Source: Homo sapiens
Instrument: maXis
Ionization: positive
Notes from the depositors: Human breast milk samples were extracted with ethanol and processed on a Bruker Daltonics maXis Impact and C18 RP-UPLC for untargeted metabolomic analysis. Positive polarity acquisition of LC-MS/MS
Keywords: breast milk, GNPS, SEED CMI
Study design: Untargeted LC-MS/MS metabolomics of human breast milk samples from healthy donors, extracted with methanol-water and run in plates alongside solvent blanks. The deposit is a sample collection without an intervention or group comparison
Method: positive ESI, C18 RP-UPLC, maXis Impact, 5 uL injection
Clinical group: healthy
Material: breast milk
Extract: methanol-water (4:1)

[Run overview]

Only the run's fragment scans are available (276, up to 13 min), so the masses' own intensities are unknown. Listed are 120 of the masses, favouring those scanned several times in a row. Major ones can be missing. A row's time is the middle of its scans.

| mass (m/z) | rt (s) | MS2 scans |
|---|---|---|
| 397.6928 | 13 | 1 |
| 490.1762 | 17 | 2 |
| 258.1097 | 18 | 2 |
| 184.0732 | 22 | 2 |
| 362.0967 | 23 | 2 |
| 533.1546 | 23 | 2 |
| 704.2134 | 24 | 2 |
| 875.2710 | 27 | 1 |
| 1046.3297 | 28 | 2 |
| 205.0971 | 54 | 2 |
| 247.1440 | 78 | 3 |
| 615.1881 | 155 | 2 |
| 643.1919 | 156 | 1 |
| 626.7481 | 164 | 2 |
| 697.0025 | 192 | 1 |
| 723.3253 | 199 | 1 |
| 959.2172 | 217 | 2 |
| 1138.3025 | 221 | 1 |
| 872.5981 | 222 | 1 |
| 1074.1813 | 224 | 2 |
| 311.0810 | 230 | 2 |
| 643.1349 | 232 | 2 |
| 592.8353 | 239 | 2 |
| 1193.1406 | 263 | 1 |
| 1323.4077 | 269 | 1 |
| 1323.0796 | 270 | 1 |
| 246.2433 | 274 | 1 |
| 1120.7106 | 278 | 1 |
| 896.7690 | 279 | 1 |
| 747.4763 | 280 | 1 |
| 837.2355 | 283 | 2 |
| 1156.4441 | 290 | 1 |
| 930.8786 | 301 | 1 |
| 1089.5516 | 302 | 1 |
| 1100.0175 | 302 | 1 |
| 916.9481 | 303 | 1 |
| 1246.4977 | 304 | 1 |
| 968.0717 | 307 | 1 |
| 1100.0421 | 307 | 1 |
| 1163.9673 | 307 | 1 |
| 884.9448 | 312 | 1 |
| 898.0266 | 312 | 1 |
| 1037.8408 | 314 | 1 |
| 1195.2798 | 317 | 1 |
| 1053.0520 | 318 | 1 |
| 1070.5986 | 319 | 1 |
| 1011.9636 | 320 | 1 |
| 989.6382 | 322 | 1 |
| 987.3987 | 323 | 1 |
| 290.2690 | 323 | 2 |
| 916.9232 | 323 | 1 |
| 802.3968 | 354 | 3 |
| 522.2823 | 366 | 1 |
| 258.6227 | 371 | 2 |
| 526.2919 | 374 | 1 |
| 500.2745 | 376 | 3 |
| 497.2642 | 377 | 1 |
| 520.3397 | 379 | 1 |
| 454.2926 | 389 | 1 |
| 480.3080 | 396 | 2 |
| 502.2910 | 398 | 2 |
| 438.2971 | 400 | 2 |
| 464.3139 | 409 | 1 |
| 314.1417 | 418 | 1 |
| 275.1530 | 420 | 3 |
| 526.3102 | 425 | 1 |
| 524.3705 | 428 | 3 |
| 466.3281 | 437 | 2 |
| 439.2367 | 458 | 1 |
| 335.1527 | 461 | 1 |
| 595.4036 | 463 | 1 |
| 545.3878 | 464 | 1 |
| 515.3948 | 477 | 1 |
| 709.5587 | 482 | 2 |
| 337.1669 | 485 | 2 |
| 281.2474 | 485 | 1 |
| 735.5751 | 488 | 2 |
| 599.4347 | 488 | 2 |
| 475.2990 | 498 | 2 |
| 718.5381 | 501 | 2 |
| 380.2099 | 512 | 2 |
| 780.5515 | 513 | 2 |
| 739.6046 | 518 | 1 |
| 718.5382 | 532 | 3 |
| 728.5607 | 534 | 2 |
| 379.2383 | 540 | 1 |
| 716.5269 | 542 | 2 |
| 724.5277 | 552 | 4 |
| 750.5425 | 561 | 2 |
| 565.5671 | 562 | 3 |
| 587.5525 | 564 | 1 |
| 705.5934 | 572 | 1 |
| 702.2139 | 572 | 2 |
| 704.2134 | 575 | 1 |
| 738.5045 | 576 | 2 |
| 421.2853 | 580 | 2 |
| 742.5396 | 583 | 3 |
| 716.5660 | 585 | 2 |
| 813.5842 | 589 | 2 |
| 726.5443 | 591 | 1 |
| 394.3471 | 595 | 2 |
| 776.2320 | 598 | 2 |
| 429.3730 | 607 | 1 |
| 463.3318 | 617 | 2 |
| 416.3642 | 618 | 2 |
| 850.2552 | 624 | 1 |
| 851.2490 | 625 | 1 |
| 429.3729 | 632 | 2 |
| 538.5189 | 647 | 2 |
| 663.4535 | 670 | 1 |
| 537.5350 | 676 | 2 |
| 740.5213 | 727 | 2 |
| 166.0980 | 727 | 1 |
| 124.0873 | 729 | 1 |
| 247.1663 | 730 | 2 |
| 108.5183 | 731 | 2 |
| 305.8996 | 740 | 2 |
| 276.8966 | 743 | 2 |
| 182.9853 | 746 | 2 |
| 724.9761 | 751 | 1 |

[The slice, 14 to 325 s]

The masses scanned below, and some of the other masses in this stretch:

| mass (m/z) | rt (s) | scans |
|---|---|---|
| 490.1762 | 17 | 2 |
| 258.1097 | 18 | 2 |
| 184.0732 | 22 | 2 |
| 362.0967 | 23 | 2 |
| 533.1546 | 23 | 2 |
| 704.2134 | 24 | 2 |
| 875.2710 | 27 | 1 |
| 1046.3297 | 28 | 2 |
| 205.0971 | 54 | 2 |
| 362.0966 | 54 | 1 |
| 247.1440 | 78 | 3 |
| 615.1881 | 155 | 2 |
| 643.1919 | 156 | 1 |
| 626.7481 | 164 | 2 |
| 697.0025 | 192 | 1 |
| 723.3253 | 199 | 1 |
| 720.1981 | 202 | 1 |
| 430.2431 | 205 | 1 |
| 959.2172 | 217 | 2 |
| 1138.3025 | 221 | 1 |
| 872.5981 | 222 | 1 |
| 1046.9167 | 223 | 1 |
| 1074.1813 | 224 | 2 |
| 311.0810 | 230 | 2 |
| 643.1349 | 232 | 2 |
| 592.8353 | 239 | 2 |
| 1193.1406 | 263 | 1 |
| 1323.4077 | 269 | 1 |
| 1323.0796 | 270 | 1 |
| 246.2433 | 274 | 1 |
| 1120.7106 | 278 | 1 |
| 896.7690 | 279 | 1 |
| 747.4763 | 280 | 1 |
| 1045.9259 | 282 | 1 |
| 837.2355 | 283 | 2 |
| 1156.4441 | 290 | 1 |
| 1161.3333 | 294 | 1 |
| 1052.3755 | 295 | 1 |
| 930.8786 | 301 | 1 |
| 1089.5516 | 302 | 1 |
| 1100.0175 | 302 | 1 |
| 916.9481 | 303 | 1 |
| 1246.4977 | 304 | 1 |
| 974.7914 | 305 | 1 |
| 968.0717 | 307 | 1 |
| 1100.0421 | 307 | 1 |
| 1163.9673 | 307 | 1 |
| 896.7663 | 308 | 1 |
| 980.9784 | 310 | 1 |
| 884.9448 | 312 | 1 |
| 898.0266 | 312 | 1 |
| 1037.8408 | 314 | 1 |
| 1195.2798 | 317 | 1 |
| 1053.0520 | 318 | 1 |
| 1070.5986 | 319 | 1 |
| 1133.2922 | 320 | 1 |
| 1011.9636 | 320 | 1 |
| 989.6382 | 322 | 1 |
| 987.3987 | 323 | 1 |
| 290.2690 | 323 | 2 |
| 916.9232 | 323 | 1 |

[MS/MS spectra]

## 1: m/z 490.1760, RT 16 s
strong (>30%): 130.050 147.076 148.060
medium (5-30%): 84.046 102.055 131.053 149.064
Probably not a sample metabolite as such: magnesium adduct ion, MgC17H30N4O11+.

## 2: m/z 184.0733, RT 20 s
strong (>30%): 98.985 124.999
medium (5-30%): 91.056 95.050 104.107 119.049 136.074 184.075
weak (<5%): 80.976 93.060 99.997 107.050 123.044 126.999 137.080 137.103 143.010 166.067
Ion formula C5H15NO4P+; adduct and structure open. This scan alone may not settle the call.
Fragment ions: 98.985 H4O4P+ (loss of C5H11N) | 104.107 C5H14NO+ (loss of HPO3) | 124.999 C2H6O4P+ (loss of C3H9N) | 184.075 C5H15NO4P+ precursor

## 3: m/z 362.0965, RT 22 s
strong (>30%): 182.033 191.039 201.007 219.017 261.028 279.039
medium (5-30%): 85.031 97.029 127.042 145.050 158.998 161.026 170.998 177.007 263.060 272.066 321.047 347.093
Losses from the precursor: C6H12O6 to 182.033.

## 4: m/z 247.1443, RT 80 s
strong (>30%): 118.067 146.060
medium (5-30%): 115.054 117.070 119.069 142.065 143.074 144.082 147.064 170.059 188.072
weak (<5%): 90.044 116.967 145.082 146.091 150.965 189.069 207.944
Ion formula C14H19N2O2+; adduct and structure open. This scan alone may not settle the call.

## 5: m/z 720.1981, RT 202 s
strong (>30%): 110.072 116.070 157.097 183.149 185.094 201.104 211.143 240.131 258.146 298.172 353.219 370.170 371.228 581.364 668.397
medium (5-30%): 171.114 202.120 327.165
By mass alone: 157.097 C7H13N2O2+, 116.070 C5H10NO2+.

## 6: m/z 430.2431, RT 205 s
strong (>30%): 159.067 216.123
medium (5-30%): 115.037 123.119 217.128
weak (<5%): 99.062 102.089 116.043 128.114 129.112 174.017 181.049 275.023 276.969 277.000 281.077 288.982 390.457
Ion formula probably C21H36NO8+. This scan alone may not settle the call.
Fragment ions: 216.123 C10H18NO4+

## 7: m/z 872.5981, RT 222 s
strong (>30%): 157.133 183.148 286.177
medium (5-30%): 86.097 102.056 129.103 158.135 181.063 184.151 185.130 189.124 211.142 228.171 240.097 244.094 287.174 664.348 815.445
By mass alone: 129.103 C6H13N2O+, 86.097 C5H12N+.

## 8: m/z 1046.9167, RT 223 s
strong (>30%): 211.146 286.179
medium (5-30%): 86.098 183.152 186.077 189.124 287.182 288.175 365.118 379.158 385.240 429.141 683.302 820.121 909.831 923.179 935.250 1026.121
Ion formula probably C68H120NO6+. This scan alone may not settle the call.
Fragment ions: 286.179 C18H24NO2+ | 288.175 C21H22N+ | 385.240 C27H31NO+•

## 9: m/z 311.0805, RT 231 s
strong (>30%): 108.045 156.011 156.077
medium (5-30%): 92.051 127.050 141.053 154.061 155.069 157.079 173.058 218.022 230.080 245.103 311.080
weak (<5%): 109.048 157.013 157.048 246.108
Likely Sulfadimethoxine, COc1cc(NS(=O)(=O)c2ccc(N)cc2)nc(OC)n1 (C12H14N4O4S, [M+H]+). Class: Benzene and substituted derivatives.
Possible structures for C12H14N4O4S [M+H]+ (probability): Sulfadimethoxine, COc1cc(NS(=O)(=O)c2ccc(N)cc2)nc(OC)n1: 79% | sulphamoprine, COc1cc(OC)nc(NS(=O)(=O)c2ccc(N)cc2)n1: 9% | Sulfadoxine, COc1ncnc(NS(=O)(=O)c2ccc(N)cc2)c1OC: 5% | none of these: 7%
Fragment ions: 108.045 C6H6NO+ | 127.050 C5H7N2O2+ | 154.061 C6H8N3O2+ | 156.011 C6H6NO2S+ | 156.077 C6H10N3O2+ | 173.058 C9H7N3O+• | 218.022 C6H8N3O4S+ (loss of C6H7N) | 245.103 C12H13N4O2+ (loss of H2O2S) | 311.080 C12H15N4O4S+ precursor

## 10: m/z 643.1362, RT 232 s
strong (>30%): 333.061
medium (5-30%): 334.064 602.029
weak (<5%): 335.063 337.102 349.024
Comes out with scan 9, and together they fit one molecule, C12H14N4O4S, as [M+H]+ there and [2M+Na]+ here. The ion is then C24H28N8NaO8S2+.

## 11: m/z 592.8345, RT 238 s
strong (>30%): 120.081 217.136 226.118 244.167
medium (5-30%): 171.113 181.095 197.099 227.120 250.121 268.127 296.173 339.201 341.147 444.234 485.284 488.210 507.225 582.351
By mass alone: 120.081 C8H10N+. Commonly read as 120.081 (phenylalanine immonium), though other structures fit.

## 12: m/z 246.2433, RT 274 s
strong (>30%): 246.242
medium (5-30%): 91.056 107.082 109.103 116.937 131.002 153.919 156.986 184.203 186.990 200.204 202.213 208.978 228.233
Ion formula probably C14H32NO2+.

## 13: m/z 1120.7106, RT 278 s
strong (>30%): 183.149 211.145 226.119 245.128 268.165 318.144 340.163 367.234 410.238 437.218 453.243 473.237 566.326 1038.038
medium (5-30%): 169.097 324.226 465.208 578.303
By mass alone: 169.097 C8H13N2O2+.

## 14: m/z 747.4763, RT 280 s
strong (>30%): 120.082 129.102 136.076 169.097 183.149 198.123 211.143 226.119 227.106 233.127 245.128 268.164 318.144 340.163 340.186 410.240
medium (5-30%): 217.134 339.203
By mass alone: 136.076 C8H10NO+. Commonly read as 136.076 (tyrosine immonium), though other structures fit.

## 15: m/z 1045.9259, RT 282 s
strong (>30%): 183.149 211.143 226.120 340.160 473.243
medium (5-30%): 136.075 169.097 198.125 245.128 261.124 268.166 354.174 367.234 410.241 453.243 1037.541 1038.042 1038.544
By mass alone: 169.097 C8H13N2O2+.

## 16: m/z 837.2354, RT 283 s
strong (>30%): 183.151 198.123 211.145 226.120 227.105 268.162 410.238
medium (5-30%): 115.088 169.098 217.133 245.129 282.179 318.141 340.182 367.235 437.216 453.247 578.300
No confident match or formula.

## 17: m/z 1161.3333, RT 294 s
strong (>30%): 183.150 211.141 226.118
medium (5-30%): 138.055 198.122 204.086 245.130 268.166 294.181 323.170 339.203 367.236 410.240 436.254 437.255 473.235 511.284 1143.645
Unassigned.

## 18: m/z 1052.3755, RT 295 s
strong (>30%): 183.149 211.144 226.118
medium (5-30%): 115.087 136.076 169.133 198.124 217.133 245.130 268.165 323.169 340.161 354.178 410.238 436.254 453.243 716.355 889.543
By mass alone: 136.076 C8H10NO+, 115.087 C5H11N2O+.

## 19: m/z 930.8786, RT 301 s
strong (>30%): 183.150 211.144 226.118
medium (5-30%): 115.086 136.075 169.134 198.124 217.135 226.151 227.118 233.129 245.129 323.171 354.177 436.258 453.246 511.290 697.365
By mass alone: 169.134 C9H17N2O+, 115.086 C5H11N2O+.

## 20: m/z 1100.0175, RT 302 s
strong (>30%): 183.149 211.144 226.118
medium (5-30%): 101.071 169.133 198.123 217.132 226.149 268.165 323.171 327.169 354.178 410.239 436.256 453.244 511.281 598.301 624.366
By mass alone: 101.071 C4H9N2O+.

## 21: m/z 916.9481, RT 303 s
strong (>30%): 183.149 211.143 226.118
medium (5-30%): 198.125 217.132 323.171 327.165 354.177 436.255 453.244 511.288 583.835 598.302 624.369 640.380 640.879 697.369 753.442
No confident match or formula.

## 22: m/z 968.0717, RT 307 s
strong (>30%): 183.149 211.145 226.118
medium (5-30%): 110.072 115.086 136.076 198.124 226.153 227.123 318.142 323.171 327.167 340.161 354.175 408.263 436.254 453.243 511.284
By mass alone: 136.076 C8H10NO+, 115.086 C5H11N2O+. Commonly read as 136.076 (tyrosine immonium), though other structures fit.

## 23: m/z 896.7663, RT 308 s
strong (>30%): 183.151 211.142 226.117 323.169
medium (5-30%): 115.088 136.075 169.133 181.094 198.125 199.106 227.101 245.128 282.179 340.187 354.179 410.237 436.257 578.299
Unknown.

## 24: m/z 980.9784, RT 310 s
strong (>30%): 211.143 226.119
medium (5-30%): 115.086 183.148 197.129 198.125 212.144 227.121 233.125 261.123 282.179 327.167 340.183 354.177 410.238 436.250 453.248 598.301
By mass alone: 115.086 C5H11N2O+.

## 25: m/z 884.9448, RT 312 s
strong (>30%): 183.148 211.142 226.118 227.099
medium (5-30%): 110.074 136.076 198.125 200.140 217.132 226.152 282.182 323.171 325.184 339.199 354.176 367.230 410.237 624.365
By mass alone: 136.076 C8H10NO+. Commonly read as 136.076 (tyrosine immonium), though other structures fit.

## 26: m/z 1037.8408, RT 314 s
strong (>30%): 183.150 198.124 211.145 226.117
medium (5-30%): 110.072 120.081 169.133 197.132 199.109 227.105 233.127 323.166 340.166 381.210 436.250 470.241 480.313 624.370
By mass alone: 120.081 C8H10N+. Commonly read as 120.081 (phenylalanine immonium), though other structures fit.

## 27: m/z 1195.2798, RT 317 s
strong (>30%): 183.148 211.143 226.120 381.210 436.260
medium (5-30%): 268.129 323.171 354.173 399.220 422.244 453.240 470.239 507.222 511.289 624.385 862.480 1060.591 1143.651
No annotation.

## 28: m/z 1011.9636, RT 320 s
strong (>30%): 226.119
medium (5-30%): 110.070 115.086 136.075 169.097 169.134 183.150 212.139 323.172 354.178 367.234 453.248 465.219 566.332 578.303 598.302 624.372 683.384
By mass alone: 169.134 C9H17N2O+.

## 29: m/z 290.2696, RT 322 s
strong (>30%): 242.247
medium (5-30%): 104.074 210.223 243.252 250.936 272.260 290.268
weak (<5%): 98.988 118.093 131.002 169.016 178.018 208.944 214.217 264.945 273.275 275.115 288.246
Ion formula probably C16H36NO3+.
Fragment ions: 214.217 C13H28NO+ (loss of C3H8O2) | 242.247 C15H32NO+ (loss of CH4O2) | 272.260 C16H34NO2+ (loss of H2O) | 290.268 C16H36NO3+ precursor

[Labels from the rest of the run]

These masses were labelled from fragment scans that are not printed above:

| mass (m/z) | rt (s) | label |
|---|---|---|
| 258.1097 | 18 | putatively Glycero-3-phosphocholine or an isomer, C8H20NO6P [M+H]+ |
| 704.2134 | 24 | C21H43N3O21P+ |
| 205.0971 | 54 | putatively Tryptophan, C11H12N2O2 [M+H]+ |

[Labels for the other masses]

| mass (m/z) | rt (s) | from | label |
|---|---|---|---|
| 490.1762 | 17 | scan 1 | probably a magnesium adduct ion |
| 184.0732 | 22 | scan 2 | probably C5H15NO4P+ |
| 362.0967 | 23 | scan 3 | unlabelled |
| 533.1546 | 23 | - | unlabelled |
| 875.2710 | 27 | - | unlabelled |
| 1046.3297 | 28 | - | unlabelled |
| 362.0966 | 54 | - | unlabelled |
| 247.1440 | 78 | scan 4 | probably C14H19N2O2+ |
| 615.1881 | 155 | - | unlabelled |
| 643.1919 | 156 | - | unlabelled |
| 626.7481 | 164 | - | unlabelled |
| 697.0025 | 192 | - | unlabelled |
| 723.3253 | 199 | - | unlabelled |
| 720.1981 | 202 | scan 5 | unlabelled |
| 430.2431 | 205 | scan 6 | tentatively C21H36NO8+ |
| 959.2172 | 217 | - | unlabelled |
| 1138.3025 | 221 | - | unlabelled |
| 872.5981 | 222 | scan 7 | unlabelled |
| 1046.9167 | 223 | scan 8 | tentatively C68H120NO6+ |
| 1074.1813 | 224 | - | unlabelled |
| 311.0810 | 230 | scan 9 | likely Sulfadimethoxine, C12H14N4O4S [M+H]+, often an added standard |
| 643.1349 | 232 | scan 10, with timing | probably [2M+Na]+ of the molecule that gives 311.0810 (likely Sulfadimethoxine), often an added standard |
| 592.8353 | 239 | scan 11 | unlabelled |
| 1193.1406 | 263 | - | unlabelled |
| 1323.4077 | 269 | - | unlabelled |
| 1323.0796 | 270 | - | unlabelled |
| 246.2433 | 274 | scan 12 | tentatively C14H32NO2+ |
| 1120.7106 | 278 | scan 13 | unlabelled |
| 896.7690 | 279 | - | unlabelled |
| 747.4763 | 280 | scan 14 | unlabelled |
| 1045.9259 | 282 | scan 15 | unlabelled |
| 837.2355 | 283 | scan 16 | unlabelled |
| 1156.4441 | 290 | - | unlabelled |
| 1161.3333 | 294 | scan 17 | unlabelled |
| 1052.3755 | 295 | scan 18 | unlabelled |
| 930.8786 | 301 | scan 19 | unlabelled |
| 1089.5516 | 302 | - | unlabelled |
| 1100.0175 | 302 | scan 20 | unlabelled |
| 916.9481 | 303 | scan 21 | unlabelled |
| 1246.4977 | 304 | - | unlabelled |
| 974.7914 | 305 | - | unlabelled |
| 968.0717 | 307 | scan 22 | unlabelled |
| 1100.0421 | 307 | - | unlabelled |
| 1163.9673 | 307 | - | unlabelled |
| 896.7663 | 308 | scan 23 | unlabelled |
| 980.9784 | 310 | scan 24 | unlabelled |
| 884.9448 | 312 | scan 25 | unlabelled |
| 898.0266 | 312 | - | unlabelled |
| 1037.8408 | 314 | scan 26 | unlabelled |
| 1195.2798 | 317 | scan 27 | unlabelled |
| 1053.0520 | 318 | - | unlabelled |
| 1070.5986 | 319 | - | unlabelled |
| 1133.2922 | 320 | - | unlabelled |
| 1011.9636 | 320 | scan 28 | unlabelled |
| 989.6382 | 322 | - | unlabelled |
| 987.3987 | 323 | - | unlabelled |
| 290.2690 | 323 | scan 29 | tentatively C16H36NO3+ |
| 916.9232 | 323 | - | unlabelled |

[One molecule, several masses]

- At 230 s, 2 masses probably come from one molecule, likely Sulfadimethoxine (C12H14N4O4S), often an added standard: 311.0810 [M+H]+ and 643.1349 [2M+Na]+.